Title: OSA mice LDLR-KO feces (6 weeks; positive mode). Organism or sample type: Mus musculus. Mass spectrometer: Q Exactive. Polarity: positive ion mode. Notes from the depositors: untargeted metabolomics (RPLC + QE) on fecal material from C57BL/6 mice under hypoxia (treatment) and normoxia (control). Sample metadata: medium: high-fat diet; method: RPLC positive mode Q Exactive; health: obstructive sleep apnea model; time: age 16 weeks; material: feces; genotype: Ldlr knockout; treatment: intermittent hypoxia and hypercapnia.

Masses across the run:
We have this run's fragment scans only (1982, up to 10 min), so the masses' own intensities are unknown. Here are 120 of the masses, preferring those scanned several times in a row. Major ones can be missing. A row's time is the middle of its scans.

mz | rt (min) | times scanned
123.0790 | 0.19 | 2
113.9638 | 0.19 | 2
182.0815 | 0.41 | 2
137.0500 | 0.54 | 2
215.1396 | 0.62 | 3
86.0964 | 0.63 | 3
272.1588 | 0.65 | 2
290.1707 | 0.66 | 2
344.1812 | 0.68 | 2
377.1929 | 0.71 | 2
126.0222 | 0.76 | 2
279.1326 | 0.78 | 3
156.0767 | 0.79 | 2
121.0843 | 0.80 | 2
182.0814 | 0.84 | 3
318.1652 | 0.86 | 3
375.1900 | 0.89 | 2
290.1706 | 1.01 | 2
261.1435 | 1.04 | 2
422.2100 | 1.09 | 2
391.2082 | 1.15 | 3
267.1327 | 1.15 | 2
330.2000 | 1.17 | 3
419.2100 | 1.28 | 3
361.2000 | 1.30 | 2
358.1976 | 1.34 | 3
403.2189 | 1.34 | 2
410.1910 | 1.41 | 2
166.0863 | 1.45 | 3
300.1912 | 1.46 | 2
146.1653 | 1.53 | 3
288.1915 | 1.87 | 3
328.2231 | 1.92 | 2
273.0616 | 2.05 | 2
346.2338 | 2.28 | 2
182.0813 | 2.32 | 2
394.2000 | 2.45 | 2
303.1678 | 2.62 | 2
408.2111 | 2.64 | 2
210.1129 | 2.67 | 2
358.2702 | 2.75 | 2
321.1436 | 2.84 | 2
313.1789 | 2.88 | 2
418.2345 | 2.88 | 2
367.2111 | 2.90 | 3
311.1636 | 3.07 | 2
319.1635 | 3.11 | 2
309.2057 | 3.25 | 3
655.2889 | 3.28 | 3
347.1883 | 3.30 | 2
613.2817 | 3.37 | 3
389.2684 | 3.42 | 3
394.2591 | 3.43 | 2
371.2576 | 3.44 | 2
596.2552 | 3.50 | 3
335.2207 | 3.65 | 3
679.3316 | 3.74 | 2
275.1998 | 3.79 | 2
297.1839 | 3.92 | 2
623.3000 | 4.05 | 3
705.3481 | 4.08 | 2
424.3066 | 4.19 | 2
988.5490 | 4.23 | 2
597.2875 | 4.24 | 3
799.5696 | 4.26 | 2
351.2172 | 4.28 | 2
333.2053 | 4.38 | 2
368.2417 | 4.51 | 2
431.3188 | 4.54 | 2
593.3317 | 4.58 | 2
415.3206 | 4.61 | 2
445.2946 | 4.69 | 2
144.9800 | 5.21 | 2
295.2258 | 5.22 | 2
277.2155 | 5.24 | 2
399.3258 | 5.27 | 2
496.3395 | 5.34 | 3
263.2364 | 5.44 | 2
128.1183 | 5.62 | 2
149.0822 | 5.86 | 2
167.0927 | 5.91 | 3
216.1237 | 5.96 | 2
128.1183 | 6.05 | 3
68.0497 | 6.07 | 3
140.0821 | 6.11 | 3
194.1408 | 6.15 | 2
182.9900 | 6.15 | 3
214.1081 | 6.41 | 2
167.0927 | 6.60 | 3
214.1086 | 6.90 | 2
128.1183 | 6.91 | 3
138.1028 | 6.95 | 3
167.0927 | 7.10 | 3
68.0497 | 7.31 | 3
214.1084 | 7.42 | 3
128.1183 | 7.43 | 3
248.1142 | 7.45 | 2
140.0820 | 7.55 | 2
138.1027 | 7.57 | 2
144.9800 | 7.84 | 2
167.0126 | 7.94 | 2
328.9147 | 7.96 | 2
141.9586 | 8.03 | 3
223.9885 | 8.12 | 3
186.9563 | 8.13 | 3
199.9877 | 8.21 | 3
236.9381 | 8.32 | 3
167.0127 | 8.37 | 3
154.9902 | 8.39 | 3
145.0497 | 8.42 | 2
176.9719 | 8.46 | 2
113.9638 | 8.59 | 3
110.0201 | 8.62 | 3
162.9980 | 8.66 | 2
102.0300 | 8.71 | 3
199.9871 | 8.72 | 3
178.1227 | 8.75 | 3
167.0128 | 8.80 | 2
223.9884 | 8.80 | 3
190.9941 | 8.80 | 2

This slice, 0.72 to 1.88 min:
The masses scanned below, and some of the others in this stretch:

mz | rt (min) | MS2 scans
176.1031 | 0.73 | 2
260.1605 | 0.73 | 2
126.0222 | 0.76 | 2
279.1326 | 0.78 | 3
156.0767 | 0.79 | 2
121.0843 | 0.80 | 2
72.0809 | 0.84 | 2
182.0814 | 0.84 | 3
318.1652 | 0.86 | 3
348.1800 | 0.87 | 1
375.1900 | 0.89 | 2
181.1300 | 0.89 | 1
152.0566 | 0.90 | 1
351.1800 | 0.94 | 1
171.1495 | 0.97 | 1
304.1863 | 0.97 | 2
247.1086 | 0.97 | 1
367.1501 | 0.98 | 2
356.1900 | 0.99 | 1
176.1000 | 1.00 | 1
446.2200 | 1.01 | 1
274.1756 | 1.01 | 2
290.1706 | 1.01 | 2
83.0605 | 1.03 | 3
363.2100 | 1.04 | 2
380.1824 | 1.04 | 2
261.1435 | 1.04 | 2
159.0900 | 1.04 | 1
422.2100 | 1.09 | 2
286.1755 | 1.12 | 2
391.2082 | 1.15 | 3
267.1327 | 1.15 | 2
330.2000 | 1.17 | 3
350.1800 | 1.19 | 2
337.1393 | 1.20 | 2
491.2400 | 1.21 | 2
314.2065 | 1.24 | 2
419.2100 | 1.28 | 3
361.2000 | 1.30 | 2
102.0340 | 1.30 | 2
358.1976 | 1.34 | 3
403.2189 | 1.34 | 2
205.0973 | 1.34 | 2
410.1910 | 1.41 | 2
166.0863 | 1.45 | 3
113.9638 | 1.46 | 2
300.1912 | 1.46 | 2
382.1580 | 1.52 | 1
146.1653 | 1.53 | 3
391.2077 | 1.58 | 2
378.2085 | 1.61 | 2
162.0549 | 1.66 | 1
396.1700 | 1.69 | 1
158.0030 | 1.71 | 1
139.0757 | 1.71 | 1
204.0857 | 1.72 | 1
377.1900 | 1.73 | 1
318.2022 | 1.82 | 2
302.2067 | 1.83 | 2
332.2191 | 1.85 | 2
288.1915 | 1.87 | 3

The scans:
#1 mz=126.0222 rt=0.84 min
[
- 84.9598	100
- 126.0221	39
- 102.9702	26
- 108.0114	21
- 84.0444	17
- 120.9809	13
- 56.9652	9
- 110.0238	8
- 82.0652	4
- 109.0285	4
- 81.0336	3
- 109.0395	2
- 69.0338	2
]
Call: Composition C2H8NO3S+; not identified further. Some main peaks are unassigned, so the spectrum may be mixed.

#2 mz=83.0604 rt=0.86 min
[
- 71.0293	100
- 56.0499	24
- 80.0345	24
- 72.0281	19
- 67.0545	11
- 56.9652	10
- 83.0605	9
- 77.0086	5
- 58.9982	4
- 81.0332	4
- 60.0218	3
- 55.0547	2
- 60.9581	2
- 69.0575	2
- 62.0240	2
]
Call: Best ion formula, uncertain: C4H7N2+. This scan alone may not settle the call. Some main peaks are unassigned, so the spectrum may be mixed.

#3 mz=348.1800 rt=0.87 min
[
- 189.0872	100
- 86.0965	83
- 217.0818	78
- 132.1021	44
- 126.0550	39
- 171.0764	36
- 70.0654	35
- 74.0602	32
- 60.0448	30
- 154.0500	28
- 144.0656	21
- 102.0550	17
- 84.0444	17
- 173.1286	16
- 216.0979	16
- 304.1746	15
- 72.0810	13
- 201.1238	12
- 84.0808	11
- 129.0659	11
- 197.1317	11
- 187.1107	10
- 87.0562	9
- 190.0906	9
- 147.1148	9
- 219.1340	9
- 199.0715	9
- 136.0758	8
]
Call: By mass alone: 144.0656 C6H10NO3+, 86.0965 C5H12N+, 74.0602 C3H8NO+, 70.0654 C4H8N+, 60.0448 C2H6NO+. Often a marker: 86.0965 (leucine or isoleucine immonium), 70.0654 (proline immonium); isomers are possible.

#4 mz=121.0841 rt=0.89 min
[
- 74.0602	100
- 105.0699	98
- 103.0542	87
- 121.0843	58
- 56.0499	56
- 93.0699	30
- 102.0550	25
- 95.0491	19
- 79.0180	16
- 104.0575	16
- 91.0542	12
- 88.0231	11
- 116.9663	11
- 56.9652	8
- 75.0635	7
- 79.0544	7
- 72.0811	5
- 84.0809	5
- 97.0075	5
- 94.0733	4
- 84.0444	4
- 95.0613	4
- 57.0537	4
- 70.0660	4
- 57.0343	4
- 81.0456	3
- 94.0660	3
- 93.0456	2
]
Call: Composition C8H10N+; not identified further. What was isolated is the M+1 isotope of that ion.

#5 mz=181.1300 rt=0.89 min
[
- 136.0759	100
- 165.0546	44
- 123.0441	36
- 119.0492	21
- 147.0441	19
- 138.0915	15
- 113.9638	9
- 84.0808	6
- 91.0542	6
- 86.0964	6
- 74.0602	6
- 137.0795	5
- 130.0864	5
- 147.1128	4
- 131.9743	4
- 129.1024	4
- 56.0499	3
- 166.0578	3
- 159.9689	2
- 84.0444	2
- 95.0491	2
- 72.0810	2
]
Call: By mass alone: 86.0964 C5H12N+, 84.0808 C5H10N+, 74.0602 C3H8NO+.

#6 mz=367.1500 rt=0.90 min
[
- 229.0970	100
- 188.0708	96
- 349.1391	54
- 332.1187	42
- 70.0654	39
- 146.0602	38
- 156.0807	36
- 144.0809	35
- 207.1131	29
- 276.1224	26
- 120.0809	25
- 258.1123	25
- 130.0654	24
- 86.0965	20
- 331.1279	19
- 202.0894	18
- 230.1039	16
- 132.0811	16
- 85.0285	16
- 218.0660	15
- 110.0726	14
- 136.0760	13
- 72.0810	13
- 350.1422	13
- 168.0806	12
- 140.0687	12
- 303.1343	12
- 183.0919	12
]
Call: Likely 1-beta-D-Glucopyranosyl-L-tryptophan, NC(Cc1cn(C2OC(CO)C(O)C(O)C2O)c2ccccc12)C(=O)O or a close isomer (C17H22N2O7, [M+H]+).

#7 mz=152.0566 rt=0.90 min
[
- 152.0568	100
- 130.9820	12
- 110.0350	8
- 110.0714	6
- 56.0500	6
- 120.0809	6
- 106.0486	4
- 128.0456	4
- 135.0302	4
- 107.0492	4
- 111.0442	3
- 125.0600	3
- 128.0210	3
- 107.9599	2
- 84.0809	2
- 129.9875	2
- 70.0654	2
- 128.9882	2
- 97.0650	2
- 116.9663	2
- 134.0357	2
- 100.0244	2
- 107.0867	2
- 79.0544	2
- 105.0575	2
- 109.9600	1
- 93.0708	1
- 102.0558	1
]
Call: Composition C5H6N5O+; not identified further.

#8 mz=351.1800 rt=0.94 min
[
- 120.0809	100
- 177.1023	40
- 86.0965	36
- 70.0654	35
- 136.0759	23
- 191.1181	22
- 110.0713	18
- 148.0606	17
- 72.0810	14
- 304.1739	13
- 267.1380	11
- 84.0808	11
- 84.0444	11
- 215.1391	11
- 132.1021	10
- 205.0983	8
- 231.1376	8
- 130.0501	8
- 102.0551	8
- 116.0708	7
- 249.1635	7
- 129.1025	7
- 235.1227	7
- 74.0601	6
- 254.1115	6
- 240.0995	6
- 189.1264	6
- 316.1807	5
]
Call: By mass alone: 120.0809 C8H10N+, 86.0965 C5H12N+, 84.0808 C5H10N+, 72.0810 C4H10N+, 70.0654 C4H8N+. Often a marker: 120.0809 (phenylalanine immonium), 86.0965 (leucine or isoleucine immonium), 70.0654 (proline immonium); isomers are possible.

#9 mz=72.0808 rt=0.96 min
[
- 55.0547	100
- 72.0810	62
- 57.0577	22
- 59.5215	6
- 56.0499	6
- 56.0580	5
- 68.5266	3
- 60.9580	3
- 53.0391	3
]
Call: Composition C4H10N+; not identified further. May be an in-source fragment.

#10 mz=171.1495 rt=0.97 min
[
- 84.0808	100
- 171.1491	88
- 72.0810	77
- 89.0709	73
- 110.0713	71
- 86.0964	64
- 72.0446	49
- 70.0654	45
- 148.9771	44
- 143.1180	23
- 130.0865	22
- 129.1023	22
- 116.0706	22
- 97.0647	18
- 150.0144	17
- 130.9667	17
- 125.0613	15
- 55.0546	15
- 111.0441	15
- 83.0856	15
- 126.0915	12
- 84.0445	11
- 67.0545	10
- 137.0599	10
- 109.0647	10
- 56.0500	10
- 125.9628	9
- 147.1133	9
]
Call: Likely formula C9H18N2O ([M+H]+, ion C9H19N2O+).

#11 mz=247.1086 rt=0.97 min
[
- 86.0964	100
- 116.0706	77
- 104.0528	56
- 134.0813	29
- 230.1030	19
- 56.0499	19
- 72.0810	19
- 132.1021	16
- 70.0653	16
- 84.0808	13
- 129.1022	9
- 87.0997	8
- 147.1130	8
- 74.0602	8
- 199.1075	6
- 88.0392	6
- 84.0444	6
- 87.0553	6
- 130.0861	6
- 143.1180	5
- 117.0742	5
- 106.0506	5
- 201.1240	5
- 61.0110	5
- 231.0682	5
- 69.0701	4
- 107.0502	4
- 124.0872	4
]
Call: Tentatively Methionylproline, CSCCC(N)C(=O)N1CCCC1C(=O)O or a related isomer (C10H18N2O3S, [M+H]+). Class: Carboxylic acids and derivatives.

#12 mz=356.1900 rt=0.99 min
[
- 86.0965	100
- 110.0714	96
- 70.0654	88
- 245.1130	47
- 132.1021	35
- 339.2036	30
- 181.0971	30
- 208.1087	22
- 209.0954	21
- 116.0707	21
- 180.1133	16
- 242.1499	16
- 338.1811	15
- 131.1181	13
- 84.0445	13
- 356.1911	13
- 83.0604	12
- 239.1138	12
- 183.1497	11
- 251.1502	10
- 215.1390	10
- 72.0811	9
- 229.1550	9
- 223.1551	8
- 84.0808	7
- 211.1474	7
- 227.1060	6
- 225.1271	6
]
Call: Tentatively CCC(C)C(NC(=O)C(N)Cc1cnc[nH]1)C(=O)NC(CO)C(=O)O or a related isomer (C15H25N5O5, [M+H]+). Class: Polypeptides.

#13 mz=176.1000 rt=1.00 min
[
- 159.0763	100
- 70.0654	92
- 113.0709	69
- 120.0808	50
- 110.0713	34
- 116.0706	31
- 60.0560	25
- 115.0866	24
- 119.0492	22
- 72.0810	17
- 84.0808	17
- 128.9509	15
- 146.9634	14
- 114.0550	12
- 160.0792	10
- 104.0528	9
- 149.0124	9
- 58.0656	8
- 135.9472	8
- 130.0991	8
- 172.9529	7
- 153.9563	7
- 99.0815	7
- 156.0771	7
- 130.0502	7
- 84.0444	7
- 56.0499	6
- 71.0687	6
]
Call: By mass alone: 99.0815 C6H11O+.

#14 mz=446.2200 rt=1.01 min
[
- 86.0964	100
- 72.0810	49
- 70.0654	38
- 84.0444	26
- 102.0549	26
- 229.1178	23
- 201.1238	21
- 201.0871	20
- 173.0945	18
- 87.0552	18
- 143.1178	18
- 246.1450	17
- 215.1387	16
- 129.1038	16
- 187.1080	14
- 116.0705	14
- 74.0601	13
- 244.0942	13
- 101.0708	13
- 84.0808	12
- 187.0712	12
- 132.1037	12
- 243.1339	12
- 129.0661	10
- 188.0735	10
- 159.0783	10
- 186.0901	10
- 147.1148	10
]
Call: By mass alone: 102.0549 C4H8NO2+, 86.0964 C5H12N+, 84.0444 C4H6NO+, 72.0810 C4H10N+, 70.0654 C4H8N+. Often a marker: 86.0964 (leucine or isoleucine immonium), 84.0444 (glutamate or glutamine fragment), 70.0654 (proline immonium); isomers are possible.

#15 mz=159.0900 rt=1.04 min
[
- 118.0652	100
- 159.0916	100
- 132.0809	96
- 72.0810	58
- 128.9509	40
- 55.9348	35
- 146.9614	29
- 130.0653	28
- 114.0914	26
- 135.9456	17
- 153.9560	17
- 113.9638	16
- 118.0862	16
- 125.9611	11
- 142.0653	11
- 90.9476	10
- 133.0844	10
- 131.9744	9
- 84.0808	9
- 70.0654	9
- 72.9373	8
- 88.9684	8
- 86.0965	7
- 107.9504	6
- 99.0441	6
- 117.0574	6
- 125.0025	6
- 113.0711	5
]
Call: Composition C10H11N2+; not identified further.

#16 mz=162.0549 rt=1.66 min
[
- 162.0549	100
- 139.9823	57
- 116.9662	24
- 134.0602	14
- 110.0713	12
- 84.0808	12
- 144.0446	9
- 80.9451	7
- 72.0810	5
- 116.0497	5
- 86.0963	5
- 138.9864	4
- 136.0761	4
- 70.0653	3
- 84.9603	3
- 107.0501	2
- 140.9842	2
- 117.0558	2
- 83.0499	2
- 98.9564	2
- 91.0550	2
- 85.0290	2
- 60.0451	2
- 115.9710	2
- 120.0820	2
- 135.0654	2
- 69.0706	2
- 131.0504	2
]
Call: Composition C9H8NO2+; not identified further. This scan alone may not settle the call.

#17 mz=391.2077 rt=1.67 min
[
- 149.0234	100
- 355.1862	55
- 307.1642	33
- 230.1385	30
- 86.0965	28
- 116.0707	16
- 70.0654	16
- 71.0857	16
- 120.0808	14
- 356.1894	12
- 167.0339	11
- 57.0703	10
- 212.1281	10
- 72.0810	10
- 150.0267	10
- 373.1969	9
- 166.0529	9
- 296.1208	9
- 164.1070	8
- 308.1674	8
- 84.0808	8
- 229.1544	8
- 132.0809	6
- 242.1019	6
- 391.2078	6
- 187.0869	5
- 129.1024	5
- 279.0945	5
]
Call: Best ion formula, uncertain: C17H31N2O8+. This scan alone may not settle the call.
Structure candidates for C17H30N2O8 [M+H]+, most likely first: CC(C)CC(NCC(=O)C(O)C(O)C(O)CO)C(=O)N1CCCC1C(=O)O (in silico): 0.11; something else: 0.89

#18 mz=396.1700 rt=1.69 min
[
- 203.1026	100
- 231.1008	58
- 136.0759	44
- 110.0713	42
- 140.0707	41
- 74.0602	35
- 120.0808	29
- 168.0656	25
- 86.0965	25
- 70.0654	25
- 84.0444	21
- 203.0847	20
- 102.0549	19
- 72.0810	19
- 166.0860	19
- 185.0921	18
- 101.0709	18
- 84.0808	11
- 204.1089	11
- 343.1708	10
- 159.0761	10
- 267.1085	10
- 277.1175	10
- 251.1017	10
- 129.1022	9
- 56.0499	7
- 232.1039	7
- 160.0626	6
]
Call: By mass alone: 120.0808 C8H10N+, 86.0965 C5H12N+, 84.0444 C4H6NO+, 74.0602 C3H8NO+, 70.0654 C4H8N+. Often a marker: 120.0808 (phenylalanine immonium), 86.0965 (leucine or isoleucine immonium), 84.0444 (glutamate or glutamine fragment); isomers are possible.

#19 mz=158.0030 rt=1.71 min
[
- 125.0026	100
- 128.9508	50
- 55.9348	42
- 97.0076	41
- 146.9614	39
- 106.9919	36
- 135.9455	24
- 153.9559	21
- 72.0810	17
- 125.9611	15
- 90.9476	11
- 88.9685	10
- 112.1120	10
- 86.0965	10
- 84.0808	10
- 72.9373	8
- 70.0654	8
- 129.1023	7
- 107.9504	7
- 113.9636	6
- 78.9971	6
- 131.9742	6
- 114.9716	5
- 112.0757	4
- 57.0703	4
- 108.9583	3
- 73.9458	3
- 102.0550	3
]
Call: Likely inorganic or metal-containing ion. This scan alone may not settle the call.

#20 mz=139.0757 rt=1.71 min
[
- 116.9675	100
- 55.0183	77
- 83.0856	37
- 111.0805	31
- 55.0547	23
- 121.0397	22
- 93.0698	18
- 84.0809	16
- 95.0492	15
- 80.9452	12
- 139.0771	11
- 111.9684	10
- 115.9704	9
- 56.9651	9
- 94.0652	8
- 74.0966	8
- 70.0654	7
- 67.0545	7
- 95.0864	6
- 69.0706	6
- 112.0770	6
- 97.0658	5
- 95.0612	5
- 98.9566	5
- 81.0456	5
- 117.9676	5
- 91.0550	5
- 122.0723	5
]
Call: Neutral losses: CO to 111.0805, CH2O2 to 93.0698. By mass alone: 94.0652 C6H8N+, 93.0698 C7H9+, 83.0856 C6H11+, 55.0547 C4H7+, 55.0183 C3H3O+.

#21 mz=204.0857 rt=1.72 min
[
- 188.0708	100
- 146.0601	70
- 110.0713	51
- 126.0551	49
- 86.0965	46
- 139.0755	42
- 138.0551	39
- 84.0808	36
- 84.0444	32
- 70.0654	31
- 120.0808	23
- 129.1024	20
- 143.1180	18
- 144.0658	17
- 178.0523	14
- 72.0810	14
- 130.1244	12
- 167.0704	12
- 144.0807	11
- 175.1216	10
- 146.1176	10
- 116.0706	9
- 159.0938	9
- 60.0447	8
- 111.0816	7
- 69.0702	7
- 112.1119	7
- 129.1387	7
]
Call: Composition C8H14NO5+; not identified further.

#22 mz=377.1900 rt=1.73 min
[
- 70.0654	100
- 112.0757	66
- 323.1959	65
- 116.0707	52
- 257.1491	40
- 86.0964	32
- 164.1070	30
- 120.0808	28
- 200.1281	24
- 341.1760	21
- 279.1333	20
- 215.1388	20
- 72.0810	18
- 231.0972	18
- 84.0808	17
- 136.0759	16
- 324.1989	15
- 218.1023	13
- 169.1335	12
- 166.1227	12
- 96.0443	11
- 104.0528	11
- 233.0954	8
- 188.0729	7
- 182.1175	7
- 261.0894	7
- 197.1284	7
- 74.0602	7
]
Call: Likely formula C16H28N2O8 ([M+H]+, ion C16H29N2O8+).

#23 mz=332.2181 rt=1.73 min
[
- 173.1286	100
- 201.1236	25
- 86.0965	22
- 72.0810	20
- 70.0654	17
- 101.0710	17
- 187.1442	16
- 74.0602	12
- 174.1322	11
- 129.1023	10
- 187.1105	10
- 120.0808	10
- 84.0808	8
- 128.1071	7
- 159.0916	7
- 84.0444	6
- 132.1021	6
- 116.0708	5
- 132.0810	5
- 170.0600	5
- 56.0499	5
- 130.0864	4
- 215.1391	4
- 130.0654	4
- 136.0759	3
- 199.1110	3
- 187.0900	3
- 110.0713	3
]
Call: Likely formula C15H29N3O5 ([M+H]+, ion C15H30N3O5+).
Structure candidates for C15H29N3O5 [M+H]+, most likely first: Thr-Val-Leu, CC(C)CC(NC(=O)C(NC(=O)C(N)C(C)O)C(C)C)C(=O)O: 0.20; Thr-Val-Ile, CCC(C)C(NC(=O)C(NC(=O)C(N)C(C)O)C(C)C)C(=O)O: 0.14; something else: 0.66

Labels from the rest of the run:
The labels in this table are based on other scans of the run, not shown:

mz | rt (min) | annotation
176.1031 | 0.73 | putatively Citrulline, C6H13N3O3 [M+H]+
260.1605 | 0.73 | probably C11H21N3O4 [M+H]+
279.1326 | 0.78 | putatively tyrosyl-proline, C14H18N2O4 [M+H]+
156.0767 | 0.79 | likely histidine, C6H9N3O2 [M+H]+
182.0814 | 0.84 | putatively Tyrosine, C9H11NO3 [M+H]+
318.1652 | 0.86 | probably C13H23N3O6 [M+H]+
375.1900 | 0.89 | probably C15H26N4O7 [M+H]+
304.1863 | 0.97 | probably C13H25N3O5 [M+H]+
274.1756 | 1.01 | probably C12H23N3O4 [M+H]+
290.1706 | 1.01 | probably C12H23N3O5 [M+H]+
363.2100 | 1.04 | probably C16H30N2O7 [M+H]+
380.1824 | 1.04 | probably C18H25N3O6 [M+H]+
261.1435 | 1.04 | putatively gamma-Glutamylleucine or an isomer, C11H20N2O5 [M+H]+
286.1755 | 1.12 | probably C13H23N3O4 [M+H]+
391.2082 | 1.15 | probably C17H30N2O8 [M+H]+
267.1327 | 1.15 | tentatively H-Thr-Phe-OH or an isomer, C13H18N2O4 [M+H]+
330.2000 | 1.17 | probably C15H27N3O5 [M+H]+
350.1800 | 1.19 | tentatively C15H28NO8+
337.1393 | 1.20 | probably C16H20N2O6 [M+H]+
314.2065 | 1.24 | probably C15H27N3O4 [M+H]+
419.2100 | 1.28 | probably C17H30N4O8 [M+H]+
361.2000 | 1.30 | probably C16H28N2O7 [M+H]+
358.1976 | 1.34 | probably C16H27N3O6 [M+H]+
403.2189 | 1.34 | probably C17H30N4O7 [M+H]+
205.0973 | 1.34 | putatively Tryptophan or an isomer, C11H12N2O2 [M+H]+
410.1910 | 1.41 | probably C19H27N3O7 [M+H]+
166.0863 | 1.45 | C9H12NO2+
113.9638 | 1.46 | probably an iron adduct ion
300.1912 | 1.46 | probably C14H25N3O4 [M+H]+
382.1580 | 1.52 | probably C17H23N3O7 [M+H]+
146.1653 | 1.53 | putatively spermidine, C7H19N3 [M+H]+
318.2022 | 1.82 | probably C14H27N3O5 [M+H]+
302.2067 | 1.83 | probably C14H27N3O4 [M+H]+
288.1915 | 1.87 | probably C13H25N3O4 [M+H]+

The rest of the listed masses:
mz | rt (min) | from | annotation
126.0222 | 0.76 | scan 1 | probably C2H8NO3S+ (the spectrum may be mixed)
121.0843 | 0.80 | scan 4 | perhaps an isotope peak of C8H10N+
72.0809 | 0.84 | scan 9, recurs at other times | C4H10N+ (perhaps background, or a peak's tail)
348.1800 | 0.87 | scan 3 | not assigned
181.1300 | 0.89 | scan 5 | not assigned
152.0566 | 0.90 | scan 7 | probably C5H6N5O+
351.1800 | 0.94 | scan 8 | not assigned
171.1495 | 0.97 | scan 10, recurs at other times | probably C9H18N2O [M+H]+ (perhaps background, or a peak's tail)
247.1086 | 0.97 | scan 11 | tentatively Methionylproline or an isomer, C10H18N2O3S [M+H]+
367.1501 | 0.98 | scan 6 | likely 1-beta-D-Glucopyranosyl-L-tryptophan or an isomer, C17H22N2O7 [M+H]+
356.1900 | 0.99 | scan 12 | tentatively CCC(C)C(NC(=O)C(N)Cc1cnc[nH]1)C(=O)NC(CO)C(=O)O or an isomer, C15H25N5O5 [M+H]+
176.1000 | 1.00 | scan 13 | not assigned
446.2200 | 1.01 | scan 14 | not assigned
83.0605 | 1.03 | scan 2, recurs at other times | tentatively C4H7N2+ (the spectrum may be mixed) (perhaps background, or a peak's tail)
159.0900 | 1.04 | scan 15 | probably C10H11N2+
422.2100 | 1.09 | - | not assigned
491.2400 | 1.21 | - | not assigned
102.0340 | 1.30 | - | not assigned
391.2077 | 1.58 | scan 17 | tentatively C17H31N2O8+
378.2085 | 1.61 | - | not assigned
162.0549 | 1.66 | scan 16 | probably C9H8NO2+
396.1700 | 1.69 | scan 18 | not assigned
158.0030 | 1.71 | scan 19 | probably an inorganic or metal-containing ion
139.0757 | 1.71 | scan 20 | not assigned
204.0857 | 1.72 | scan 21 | probably C8H14NO5+
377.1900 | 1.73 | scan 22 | probably C16H28N2O8 [M+H]+
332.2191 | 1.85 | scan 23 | probably C15H29N3O5 [M+H]+